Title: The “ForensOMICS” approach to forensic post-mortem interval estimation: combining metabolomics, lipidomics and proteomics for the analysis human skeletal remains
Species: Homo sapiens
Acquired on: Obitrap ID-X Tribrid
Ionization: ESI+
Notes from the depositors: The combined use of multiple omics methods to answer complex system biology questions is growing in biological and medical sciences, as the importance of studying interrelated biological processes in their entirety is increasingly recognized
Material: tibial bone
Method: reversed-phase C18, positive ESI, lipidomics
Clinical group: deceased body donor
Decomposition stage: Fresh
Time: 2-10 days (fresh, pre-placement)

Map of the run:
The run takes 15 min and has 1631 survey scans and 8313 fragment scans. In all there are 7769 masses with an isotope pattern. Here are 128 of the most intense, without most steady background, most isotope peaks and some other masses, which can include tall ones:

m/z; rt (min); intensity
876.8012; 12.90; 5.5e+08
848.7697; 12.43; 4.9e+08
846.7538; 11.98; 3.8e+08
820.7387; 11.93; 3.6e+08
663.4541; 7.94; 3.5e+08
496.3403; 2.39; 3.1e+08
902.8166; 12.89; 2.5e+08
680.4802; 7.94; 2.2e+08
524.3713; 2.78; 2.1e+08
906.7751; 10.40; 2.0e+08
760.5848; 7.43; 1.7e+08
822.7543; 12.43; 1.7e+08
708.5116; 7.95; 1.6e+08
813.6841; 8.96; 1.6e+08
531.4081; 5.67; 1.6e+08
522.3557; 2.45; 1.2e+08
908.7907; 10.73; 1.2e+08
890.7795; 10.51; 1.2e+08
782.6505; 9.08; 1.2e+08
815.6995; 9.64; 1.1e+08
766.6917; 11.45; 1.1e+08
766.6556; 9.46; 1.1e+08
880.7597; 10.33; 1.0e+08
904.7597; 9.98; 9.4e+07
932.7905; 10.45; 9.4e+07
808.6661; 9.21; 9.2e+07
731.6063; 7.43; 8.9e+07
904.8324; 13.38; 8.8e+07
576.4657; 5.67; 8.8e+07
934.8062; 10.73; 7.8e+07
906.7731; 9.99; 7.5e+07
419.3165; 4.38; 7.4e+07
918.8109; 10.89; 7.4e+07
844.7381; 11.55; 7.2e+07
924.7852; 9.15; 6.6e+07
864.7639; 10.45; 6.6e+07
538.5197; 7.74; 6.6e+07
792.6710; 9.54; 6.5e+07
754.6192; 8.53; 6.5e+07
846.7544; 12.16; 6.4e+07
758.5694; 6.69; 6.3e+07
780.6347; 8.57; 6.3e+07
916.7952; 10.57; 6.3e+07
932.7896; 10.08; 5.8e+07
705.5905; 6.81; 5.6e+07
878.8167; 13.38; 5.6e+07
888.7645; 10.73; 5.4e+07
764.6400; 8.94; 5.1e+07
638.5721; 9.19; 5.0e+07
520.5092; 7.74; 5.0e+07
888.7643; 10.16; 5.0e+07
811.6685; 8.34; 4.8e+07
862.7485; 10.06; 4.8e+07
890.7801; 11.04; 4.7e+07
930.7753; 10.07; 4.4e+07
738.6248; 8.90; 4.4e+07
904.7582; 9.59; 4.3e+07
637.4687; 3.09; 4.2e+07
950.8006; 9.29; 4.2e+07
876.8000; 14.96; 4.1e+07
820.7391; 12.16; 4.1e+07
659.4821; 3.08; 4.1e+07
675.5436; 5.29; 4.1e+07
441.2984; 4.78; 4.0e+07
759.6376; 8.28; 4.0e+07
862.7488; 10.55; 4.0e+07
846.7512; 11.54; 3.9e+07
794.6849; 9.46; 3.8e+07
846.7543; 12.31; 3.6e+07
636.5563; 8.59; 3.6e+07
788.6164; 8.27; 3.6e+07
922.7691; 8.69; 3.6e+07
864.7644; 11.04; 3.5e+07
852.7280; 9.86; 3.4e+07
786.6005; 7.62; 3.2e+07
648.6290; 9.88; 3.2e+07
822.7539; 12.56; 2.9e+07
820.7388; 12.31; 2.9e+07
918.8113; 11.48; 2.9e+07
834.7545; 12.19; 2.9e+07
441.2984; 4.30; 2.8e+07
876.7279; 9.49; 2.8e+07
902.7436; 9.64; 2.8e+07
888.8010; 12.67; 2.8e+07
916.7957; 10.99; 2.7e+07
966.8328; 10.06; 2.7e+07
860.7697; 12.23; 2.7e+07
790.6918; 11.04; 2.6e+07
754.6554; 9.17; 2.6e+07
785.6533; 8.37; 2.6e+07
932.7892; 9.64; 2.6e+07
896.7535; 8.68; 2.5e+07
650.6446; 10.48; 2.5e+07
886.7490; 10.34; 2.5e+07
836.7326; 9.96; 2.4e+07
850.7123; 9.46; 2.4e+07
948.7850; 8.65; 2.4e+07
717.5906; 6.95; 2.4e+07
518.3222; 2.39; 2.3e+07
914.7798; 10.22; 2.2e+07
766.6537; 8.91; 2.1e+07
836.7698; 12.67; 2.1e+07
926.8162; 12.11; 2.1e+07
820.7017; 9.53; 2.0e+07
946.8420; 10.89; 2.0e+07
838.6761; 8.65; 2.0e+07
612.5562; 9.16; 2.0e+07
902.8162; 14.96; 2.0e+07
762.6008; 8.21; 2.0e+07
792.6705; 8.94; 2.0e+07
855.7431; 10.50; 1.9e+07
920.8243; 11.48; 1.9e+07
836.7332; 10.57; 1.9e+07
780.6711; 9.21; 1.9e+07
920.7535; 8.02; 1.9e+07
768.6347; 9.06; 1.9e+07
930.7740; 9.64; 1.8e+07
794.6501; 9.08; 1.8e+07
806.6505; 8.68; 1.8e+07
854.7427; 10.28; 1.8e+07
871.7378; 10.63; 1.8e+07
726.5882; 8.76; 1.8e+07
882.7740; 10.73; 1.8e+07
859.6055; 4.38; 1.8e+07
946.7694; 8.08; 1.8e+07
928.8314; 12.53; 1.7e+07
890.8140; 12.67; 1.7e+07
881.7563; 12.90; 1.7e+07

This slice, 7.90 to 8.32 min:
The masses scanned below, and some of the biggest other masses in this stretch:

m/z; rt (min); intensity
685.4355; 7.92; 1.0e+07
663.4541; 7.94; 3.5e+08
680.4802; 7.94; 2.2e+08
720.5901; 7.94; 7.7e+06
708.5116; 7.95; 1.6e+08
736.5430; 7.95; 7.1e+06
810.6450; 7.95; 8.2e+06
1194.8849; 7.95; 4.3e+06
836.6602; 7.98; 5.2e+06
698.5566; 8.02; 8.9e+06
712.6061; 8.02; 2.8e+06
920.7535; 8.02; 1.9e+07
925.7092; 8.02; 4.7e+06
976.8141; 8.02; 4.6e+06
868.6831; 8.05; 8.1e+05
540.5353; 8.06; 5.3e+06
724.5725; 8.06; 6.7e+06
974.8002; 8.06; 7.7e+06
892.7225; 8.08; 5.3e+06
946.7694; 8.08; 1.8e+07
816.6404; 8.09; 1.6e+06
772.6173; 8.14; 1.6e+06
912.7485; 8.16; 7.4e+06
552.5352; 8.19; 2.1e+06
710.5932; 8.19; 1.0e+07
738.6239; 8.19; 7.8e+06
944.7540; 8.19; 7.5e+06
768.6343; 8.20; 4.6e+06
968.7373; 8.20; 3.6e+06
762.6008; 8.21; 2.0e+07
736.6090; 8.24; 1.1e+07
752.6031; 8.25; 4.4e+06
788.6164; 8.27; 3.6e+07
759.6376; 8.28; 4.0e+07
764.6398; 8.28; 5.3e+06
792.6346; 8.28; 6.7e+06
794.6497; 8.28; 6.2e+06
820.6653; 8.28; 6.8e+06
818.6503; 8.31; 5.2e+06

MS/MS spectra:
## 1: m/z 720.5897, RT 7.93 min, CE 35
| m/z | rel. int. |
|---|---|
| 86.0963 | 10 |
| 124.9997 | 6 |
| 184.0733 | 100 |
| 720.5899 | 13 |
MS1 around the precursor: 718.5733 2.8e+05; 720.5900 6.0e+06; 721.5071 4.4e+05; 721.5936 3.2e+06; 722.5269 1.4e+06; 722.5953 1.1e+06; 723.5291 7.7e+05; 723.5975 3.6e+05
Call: Composition C40H83NO7P+; not identified further.
Annotated peaks: m/z 720.5899 precursor; m/z 184.0733 C5H15NO4P+; m/z 124.9997 C2H6O4P+; m/z 86.0963 C5H12N+

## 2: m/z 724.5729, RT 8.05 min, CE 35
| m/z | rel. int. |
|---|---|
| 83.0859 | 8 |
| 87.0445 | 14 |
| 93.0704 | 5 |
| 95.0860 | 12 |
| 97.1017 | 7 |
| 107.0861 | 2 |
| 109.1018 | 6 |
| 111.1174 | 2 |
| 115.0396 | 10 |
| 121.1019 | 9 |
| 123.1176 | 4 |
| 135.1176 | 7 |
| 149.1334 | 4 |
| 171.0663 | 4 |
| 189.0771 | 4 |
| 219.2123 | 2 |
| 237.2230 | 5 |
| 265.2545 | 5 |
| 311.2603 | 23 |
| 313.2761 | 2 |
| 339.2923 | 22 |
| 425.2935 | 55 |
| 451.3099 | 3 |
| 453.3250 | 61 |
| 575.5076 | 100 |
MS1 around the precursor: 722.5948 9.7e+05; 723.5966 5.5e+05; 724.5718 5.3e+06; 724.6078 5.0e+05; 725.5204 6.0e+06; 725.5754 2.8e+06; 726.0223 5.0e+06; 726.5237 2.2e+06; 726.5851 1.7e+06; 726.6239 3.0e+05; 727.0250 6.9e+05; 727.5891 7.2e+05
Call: Tentative composition C42H78NO8+.
Annotated peaks: m/z 575.5076 C40H65NO+•; m/z 339.2923 C24H37N+•; m/z 311.2603 C22H33N+•; m/z 121.1019 C9H13+; m/z 115.0396 C5H7O3+; m/z 109.1018 C8H13+; m/z 97.1017 C7H13+; m/z 95.0860 C7H11+; m/z 93.0704 C7H9+; m/z 87.0445 C4H7O2+; m/z 83.0859 C6H11+

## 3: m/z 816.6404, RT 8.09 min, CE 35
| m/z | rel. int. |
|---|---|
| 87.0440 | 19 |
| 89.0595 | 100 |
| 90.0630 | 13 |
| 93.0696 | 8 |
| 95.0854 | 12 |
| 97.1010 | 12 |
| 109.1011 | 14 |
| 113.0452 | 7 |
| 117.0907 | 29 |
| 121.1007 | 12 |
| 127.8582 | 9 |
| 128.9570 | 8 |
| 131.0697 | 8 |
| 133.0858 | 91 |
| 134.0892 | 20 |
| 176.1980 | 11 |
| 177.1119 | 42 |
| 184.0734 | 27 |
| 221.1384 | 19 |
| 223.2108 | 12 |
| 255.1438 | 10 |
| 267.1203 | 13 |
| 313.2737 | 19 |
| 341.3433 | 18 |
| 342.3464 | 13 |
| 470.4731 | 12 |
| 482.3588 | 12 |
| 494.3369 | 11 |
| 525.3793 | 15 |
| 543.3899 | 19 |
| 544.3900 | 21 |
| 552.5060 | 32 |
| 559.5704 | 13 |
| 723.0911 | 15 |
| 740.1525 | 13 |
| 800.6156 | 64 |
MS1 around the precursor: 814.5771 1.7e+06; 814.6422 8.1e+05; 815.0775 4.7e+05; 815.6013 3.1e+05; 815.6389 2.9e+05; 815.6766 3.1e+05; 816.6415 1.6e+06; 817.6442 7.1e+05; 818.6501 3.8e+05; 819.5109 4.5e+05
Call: C42H90NO13+; most likely C42H86O13 as [M+NH4]+. No structure assigned.
Candidates for C42H86O13 [M+NH4]+, with the chance of each: CCCCCCCCCCCCCCCCCCOCCOCCOCCOCCOCCOCCOCCOCCOCCOCCOCCOCCO: 0.50; CCCCCCCCC(CCCCCCCC)COCCOCCOCCOCCOCCOCCOCCOCCOCCOCCOCCOCCO: 0.03; none of these: 0.47
Annotated peaks: m/z 313.2737 C19H37O3+; m/z 255.1438 C10H23O7+; m/z 221.1384 C10H21O5+; m/z 177.1119 C8H17O4+; m/z 131.0697 C6H11O3+; m/z 121.1007 C9H13+; m/z 117.0907 C6H13O2+; m/z 109.1011 C8H13+; m/z 97.1010 C7H13+; m/z 95.0854 C7H11+; m/z 93.0696 C7H9+; m/z 89.0595 C4H9O2+; m/z 87.0440 C4H7O2+

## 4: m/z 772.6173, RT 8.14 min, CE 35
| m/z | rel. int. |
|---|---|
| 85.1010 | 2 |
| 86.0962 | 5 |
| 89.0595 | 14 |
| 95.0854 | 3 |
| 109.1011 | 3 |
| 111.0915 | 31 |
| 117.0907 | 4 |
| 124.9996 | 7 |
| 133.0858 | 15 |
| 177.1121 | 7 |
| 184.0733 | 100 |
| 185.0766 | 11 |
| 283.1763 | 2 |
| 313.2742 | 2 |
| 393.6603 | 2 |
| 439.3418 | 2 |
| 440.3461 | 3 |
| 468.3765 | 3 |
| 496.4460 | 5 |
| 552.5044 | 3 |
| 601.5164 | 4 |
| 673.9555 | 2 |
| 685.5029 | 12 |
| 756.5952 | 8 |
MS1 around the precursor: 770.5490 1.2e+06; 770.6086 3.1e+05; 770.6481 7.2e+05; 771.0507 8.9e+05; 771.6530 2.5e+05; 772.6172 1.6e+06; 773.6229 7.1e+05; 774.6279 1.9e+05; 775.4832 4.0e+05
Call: Lipid: PC O-36:2 (C44H86NO7P, [M+H]+).
Annotated peaks: m/z 184.0733 C5H15NO4P+; m/z 124.9996 C2H6O4P+; m/z 86.0962 C5H12N+

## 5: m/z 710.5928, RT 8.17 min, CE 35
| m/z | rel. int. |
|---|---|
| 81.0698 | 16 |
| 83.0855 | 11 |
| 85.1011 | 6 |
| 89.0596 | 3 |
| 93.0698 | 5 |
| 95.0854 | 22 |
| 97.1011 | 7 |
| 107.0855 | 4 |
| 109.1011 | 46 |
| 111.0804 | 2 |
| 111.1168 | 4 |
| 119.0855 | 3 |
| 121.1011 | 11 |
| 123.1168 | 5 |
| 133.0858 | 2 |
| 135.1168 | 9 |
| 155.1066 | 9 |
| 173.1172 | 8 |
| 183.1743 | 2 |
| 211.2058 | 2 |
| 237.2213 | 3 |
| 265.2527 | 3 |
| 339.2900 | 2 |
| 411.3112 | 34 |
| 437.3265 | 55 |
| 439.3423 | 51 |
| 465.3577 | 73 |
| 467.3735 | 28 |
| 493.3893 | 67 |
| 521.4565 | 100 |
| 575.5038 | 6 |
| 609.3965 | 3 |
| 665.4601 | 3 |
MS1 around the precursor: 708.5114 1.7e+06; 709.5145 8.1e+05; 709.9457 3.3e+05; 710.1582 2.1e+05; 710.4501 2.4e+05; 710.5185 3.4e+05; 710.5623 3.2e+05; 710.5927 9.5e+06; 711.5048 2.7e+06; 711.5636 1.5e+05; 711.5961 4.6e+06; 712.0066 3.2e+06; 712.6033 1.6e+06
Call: Tentative composition C42H80NO7+. Another ion of the same compound would help confirm this.
Annotated peaks: m/z 575.5038 C37H67O4+ (loss of C5H13NO3); m/z 521.4565 C33H61O4+ (loss of C9H19NO3); m/z 493.3893 C30H53O5+; m/z 467.3735 C28H51O5+; m/z 465.3577 C28H49O5+; m/z 439.3423 C26H47O5+; m/z 437.3265 C26H45O5+; m/z 411.3112 C24H43O5+; m/z 173.1172 C9H17O3+; m/z 155.1066 C9H15O2+; m/z 135.1168 C10H15+; m/z 123.1168 C9H15+; m/z 121.1011 C9H13+; m/z 109.1011 C8H13+; m/z 107.0855 C8H11+; m/z 97.1011 C7H13+; m/z 95.0854 C7H11+; m/z 93.0698 C7H9+; m/z 85.1011 C6H13+; m/z 83.0855 C6H11+; m/z 81.0698 C6H9+

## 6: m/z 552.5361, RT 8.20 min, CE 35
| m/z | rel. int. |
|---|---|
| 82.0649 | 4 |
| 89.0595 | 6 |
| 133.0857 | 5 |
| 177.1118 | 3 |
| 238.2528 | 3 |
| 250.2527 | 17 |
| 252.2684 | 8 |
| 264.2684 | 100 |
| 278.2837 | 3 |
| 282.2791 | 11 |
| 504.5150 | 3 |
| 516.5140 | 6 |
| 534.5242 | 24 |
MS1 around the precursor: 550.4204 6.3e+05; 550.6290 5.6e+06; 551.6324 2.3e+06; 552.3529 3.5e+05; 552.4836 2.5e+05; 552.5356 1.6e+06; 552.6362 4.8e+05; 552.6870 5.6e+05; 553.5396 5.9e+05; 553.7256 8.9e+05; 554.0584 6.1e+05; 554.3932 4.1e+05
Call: Level 3: C35H69NO3 | [M+H]+ | Cer 18:1;O2/17:0 or isomer.
Annotated peaks: m/z 534.5242 C35H68NO2+ (loss of H2O); m/z 516.5140 C35H66NO+ (loss of 2 H2O); m/z 504.5150 C34H66NO+ (loss of CH4O2); m/z 282.2791 C18H36NO+; m/z 264.2684 C18H34N+; m/z 252.2684 C17H34N+

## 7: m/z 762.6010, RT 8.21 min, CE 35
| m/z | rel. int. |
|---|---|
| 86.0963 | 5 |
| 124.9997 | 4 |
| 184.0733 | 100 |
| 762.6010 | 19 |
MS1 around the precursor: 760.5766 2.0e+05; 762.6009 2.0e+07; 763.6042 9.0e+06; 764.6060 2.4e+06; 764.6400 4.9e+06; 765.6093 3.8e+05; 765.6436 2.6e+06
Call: [M+H]+ of PC 34:0, C42H84NO8P.
Annotated peaks: m/z 762.6010 precursor; m/z 184.0733 C5H15NO4P+; m/z 124.9997 C2H6O4P+; m/z 86.0963 C5H12N+

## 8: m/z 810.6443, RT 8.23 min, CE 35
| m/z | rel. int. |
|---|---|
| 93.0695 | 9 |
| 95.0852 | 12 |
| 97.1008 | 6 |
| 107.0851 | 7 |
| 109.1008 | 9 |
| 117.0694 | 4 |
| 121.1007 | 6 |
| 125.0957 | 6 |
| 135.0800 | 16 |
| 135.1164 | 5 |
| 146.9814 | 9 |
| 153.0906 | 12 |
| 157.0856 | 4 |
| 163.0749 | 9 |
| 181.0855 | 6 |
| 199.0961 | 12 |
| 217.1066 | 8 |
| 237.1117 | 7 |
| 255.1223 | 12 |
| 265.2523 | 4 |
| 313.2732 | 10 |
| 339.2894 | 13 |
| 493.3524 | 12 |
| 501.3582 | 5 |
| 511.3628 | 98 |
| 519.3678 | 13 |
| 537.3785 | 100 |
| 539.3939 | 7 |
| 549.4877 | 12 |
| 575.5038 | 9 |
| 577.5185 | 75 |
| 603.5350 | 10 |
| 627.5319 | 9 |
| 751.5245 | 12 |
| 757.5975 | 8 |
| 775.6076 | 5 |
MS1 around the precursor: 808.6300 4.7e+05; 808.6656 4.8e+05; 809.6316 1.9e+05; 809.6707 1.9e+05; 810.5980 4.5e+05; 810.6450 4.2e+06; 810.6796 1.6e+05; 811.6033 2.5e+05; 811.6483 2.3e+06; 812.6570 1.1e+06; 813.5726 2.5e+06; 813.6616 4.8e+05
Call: By mass alone: 135.1164 C10H15+, 125.0957 C8H13O+, 121.1007 C9H13+, 109.1008 C8H13+, 107.0851 C8H11+, 97.1008 C7H13+, 95.0852 C7H11+, 93.0695 C7H9+. No confident formula. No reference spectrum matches.

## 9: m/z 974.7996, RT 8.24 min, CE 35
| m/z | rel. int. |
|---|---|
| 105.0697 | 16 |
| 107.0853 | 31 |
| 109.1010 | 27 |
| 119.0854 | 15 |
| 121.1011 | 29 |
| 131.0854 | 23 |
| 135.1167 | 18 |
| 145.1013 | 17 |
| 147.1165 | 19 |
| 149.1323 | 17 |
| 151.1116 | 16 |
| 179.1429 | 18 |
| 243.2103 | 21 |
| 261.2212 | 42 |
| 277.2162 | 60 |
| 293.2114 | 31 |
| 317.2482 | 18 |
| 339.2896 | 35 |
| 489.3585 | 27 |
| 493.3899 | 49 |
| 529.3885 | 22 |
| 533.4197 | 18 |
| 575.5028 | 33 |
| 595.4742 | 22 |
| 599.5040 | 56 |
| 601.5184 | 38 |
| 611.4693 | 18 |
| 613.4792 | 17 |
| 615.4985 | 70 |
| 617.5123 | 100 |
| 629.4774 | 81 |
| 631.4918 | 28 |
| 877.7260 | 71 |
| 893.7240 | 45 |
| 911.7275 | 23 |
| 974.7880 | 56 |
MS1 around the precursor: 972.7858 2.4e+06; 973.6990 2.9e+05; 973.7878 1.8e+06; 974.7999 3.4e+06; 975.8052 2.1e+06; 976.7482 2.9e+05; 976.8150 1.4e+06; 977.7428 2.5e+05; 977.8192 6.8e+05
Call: By mass alone: 151.1116 C10H15O+, 149.1323 C11H17+, 147.1165 C11H15+, 145.1013 C11H13+, 135.1167 C10H15+, 131.0854 C10H11+, 121.1011 C9H13+, 119.0854 C9H11+, 109.1010 C8H13+, 107.0853 C8H11+, 105.0697 C8H9+. No confident formula. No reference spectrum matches.

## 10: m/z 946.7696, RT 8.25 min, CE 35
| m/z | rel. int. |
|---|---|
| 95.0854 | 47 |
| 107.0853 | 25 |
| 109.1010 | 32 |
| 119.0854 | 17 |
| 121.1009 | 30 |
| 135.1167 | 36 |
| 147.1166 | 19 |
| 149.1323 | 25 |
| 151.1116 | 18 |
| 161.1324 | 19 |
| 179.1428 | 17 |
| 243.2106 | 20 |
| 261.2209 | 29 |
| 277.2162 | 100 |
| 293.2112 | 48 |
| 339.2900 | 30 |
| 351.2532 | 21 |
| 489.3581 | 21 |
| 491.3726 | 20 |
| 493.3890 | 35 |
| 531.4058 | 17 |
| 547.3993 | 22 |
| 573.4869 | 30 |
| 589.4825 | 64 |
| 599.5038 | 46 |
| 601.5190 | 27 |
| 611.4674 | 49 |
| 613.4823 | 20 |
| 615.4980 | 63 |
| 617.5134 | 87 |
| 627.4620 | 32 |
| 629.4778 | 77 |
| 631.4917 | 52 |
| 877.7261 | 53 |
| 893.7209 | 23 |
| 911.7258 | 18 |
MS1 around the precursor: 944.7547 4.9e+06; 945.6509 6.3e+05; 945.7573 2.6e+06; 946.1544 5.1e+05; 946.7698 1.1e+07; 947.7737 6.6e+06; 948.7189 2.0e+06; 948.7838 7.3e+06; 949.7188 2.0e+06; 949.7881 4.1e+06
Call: Tentative composition C57H104NO9+.
Annotated peaks: m/z 893.7209 C57H97O7+ (loss of 2 H2O + NH3); m/z 631.4917 C39H67O6+; m/z 629.4778 C39H65O6+; m/z 617.5134 C39H69O5+; m/z 615.4980 C39H67O5+; m/z 613.4823 C39H65O5+; m/z 601.5190 C39H69O4+; m/z 599.5038 C39H67O4+; m/z 589.4825 C37H65O5+; m/z 573.4869 C37H65O4+; m/z 547.3993 C33H55O6+; m/z 531.4058 C33H55O5+; m/z 493.3890 C30H53O5+; m/z 491.3726 C30H51O5+; m/z 489.3581 C30H49O5+; m/z 351.2532 C21H35O4+; m/z 339.2900 C21H39O3+; m/z 293.2112 C18H29O3+; m/z 277.2162 C18H29O2+; m/z 261.2209 C18H29O+; m/z 243.2106 C18H27+; m/z 179.1428 C12H19O+; m/z 161.1324 C12H17+; m/z 151.1116 C10H15O+; m/z 149.1323 C11H17+; m/z 147.1166 C11H15+; m/z 135.1167 C10H15+; m/z 121.1009 C9H13+; m/z 119.0854 C9H11+; m/z 109.1010 C8H13+; m/z 107.0853 C8H11+; m/z 95.0854 C7H11+

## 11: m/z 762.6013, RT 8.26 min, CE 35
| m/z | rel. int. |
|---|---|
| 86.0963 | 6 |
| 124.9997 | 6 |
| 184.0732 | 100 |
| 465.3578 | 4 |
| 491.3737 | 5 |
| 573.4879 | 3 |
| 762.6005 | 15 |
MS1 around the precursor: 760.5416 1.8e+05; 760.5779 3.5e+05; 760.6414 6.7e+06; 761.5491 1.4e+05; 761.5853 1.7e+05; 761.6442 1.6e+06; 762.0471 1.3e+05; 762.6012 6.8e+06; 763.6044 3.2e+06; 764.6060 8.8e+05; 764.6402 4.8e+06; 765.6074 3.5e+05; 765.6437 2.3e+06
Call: Fragments are those of a phosphatidylcholine. Mass fits PC 34:0, C42H84NO8P, as [M+H]+.
Annotated peaks: m/z 762.6005 precursor; m/z 184.0732 C5H15NO4P+; m/z 124.9997 C2H6O4P+; m/z 86.0963 C5H12N+

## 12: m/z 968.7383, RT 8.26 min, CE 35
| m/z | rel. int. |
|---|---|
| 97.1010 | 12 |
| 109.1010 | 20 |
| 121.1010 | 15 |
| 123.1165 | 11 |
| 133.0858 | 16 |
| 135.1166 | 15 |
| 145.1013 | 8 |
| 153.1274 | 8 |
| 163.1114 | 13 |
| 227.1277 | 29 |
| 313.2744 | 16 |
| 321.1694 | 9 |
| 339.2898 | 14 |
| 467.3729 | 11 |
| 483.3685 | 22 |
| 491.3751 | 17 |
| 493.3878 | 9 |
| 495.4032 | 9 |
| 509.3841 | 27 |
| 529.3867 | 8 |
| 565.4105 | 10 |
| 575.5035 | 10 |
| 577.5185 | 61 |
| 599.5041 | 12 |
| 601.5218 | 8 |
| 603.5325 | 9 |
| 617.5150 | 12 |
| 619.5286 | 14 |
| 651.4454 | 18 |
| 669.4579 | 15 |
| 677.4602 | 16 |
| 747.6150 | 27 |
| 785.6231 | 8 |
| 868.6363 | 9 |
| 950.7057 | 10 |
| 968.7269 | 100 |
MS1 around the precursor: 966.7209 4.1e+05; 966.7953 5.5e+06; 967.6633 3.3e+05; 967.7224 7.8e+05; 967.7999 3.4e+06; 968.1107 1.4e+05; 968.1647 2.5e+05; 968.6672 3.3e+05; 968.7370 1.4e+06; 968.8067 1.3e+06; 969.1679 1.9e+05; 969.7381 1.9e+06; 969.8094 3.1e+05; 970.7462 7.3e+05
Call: By mass alone: 163.1114 C11H15O+, 153.1274 C10H17O+, 145.1013 C11H13+, 135.1166 C10H15+, 123.1165 C9H15+, 121.1010 C9H13+, 109.1010 C8H13+, 97.1010 C7H13+. No confident formula. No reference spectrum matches. The spectrum may be mixed.

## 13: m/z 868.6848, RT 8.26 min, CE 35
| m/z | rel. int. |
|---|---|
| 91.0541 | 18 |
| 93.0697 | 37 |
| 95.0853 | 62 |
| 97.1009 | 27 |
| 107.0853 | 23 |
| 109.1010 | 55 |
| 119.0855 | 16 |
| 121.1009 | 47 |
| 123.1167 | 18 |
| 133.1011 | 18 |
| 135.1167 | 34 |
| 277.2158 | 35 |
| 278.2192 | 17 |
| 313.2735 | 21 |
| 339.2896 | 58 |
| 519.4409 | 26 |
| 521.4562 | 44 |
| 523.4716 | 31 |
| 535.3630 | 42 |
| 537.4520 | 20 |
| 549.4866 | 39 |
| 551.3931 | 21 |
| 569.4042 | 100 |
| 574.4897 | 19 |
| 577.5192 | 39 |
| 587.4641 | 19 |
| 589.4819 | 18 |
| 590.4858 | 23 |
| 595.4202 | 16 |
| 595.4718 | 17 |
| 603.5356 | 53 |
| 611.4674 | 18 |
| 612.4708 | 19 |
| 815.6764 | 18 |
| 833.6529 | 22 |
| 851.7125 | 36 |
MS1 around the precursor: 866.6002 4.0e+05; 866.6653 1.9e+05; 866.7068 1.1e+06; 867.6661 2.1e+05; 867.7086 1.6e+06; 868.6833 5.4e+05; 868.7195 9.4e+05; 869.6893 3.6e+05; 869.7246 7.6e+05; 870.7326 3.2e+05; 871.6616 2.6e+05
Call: By mass alone: 135.1167 C10H15+, 123.1167 C9H15+, 121.1009 C9H13+, 119.0855 C9H11+, 109.1010 C8H13+, 107.0853 C8H11+, 97.1009 C7H13+, 95.0853 C7H11+, 93.0697 C7H9+, 91.0541 C7H7+. Often a marker: 91.0541 (benzyl or tropylium); isomers are possible. No confident formula. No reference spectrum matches. The spectrum may be mixed.

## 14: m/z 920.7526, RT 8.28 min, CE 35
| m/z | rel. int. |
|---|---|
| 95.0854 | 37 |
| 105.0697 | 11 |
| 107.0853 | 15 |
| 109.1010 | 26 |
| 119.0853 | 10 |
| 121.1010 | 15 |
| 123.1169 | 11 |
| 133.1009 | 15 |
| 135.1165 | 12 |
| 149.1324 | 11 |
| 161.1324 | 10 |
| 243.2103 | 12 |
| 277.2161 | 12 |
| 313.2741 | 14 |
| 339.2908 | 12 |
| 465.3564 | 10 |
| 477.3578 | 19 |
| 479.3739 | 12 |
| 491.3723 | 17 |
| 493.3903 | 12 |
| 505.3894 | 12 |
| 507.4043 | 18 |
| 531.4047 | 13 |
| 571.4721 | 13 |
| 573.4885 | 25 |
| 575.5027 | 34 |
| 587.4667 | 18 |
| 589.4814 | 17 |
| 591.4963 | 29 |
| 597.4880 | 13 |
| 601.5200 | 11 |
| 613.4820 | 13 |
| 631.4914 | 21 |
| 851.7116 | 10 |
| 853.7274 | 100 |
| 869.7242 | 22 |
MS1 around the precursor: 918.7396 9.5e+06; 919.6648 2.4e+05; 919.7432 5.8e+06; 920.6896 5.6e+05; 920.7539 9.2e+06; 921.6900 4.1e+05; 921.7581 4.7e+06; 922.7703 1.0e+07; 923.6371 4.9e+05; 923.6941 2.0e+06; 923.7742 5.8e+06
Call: Tentative composition C55H102NO9+. This scan alone may not settle the call.
Annotated peaks: m/z 631.4914 C39H67O6+; m/z 601.5200 C39H69O4+; m/z 591.4963 C37H67O5+; m/z 589.4814 C37H65O5+; m/z 587.4667 C37H63O5+; m/z 575.5027 C37H67O4+; m/z 573.4885 C37H65O4+; m/z 571.4721 C37H63O4+; m/z 531.4047 C33H55O5+; m/z 507.4043 C31H55O5+; m/z 505.3894 C31H53O5+; m/z 491.3723 C30H51O5+; m/z 479.3739 C29H51O5+; m/z 477.3578 C29H49O5+; m/z 465.3564 C28H49O5+; m/z 339.2908 C24H37N+•; m/z 313.2741 C19H37O3+; m/z 277.2161 C18H29O2+; m/z 243.2103 C18H27+; m/z 161.1324 C12H17+; m/z 149.1324 C11H17+; m/z 135.1165 C10H15+; m/z 123.1169 C9H15+; m/z 121.1010 C9H13+; m/z 119.0853 C9H11+; m/z 109.1010 C8H13+; m/z 107.0853 C8H11+; m/z 105.0697 C8H9+; m/z 95.0854 C7H11+

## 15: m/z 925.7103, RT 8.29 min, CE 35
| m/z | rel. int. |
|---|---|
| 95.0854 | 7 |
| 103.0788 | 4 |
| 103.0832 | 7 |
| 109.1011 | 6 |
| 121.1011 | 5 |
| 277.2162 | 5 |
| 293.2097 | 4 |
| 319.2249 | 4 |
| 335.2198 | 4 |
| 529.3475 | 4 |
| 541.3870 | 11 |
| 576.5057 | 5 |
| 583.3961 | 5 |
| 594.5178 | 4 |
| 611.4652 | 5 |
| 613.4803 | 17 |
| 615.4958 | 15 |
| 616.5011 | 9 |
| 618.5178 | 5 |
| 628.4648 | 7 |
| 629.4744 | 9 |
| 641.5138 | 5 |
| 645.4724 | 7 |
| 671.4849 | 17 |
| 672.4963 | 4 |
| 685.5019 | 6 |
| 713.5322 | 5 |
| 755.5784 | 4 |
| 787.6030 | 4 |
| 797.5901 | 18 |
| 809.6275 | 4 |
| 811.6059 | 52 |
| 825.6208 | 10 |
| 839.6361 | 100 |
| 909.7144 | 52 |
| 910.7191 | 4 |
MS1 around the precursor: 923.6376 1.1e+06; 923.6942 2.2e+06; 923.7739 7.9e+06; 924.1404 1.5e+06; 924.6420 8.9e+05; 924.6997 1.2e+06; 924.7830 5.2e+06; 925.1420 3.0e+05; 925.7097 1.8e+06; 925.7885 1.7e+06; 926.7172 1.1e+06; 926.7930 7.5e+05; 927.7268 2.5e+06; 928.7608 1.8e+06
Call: Tentative composition C55H98NaO9+. The spectrum may be mixed.
Annotated peaks: m/z 825.6208 C49H86NaO8+ (loss of C6H12O); m/z 811.6059 C48H84NaO8+ (loss of C7H14O); m/z 809.6275 C49H86NaO7+ (loss of C6H12O2); m/z 797.5901 C47H82NaO8+ (loss of C8H16O); m/z 787.6030 C46H84NaO8+ (loss of C9H14O); m/z 645.4724 C39H65O7+; m/z 641.5138 C41H69O5+; m/z 583.3961 C34H56NaO6+; m/z 277.2162 C18H29O2+; m/z 121.1011 C9H13+; m/z 109.1011 C8H13+; m/z 95.0854 C7H11+

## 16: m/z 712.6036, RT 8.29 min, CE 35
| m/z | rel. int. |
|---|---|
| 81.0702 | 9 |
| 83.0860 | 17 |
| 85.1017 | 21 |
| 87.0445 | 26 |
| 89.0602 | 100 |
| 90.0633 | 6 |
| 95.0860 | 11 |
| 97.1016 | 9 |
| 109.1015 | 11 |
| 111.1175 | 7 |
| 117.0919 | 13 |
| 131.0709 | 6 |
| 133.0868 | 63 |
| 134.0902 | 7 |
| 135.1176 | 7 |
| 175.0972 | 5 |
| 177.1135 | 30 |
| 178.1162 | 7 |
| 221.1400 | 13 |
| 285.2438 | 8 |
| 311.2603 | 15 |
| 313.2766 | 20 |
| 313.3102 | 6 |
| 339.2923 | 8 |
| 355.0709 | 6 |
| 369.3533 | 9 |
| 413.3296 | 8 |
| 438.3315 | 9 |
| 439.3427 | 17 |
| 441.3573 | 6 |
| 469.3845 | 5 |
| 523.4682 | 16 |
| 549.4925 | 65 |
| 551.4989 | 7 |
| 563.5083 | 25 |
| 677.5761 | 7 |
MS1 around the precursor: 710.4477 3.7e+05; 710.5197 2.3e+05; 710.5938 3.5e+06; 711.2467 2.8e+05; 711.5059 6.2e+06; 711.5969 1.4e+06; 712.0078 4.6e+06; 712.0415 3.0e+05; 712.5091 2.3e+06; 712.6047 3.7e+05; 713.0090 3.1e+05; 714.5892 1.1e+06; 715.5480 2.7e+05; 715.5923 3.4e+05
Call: By mass alone: 109.1015 C8H13+, 97.1016 C7H13+, 95.0860 C7H11+, 89.0602 C4H9O2+, 87.0445 C4H7O2+, 85.1017 C6H13+, 83.0860 C6H11+, 81.0702 C6H9+. Often a marker: 89.0602 (polyethylene glycol unit); isomers are possible. No confident formula. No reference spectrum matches. The spectrum may be mixed.

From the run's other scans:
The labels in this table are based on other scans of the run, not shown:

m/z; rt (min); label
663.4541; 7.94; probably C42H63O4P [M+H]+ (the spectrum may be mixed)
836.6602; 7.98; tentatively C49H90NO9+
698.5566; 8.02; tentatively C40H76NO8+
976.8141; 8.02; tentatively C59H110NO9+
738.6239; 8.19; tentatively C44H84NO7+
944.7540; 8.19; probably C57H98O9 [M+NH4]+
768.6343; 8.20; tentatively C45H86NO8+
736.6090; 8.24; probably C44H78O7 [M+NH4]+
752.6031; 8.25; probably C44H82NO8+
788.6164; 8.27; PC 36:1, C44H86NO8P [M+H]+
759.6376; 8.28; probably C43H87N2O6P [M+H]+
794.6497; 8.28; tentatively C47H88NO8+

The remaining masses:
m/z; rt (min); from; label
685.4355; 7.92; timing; probably [M+Na]+ of the molecule that gives 663.4541 (C42H63O4P)
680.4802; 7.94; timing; probably [M+NH4]+ of the molecule that gives 663.4541 (C42H63O4P)
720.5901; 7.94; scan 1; C40H83NO7P+
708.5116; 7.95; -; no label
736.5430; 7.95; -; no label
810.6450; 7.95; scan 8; no label
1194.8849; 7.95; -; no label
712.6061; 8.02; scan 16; no label
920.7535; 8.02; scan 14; tentatively C55H102NO9+
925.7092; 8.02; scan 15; tentatively C55H98NaO9+ (the spectrum may be mixed)
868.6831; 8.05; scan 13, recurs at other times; no label (perhaps background, or a peak's tail)
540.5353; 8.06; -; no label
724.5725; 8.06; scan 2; tentatively C42H78NO8+
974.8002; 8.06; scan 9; no label
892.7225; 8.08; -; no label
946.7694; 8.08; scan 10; tentatively C57H104NO9+
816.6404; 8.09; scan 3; probably C42H86O13 [M+NH4]+
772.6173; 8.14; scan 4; PC O-36:2, C44H86NO7P [M+H]+
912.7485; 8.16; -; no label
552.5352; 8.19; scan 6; tentatively Cer 18:1;O2/17:0 or an isomer, C35H69NO3 [M+H]+
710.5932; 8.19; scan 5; tentatively C42H80NO7+
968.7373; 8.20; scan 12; no label
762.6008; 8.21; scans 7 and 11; PC 34:0, C42H84NO8P [M+H]+
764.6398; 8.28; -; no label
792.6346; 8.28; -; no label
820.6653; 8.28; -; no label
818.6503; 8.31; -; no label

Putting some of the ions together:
- At 7.94 min, 3 masses probably come from one molecule, C42H63O4P: 663.4541 [M+H]+, 685.4355 [M+Na]+ and 680.4802 [M+NH4]+.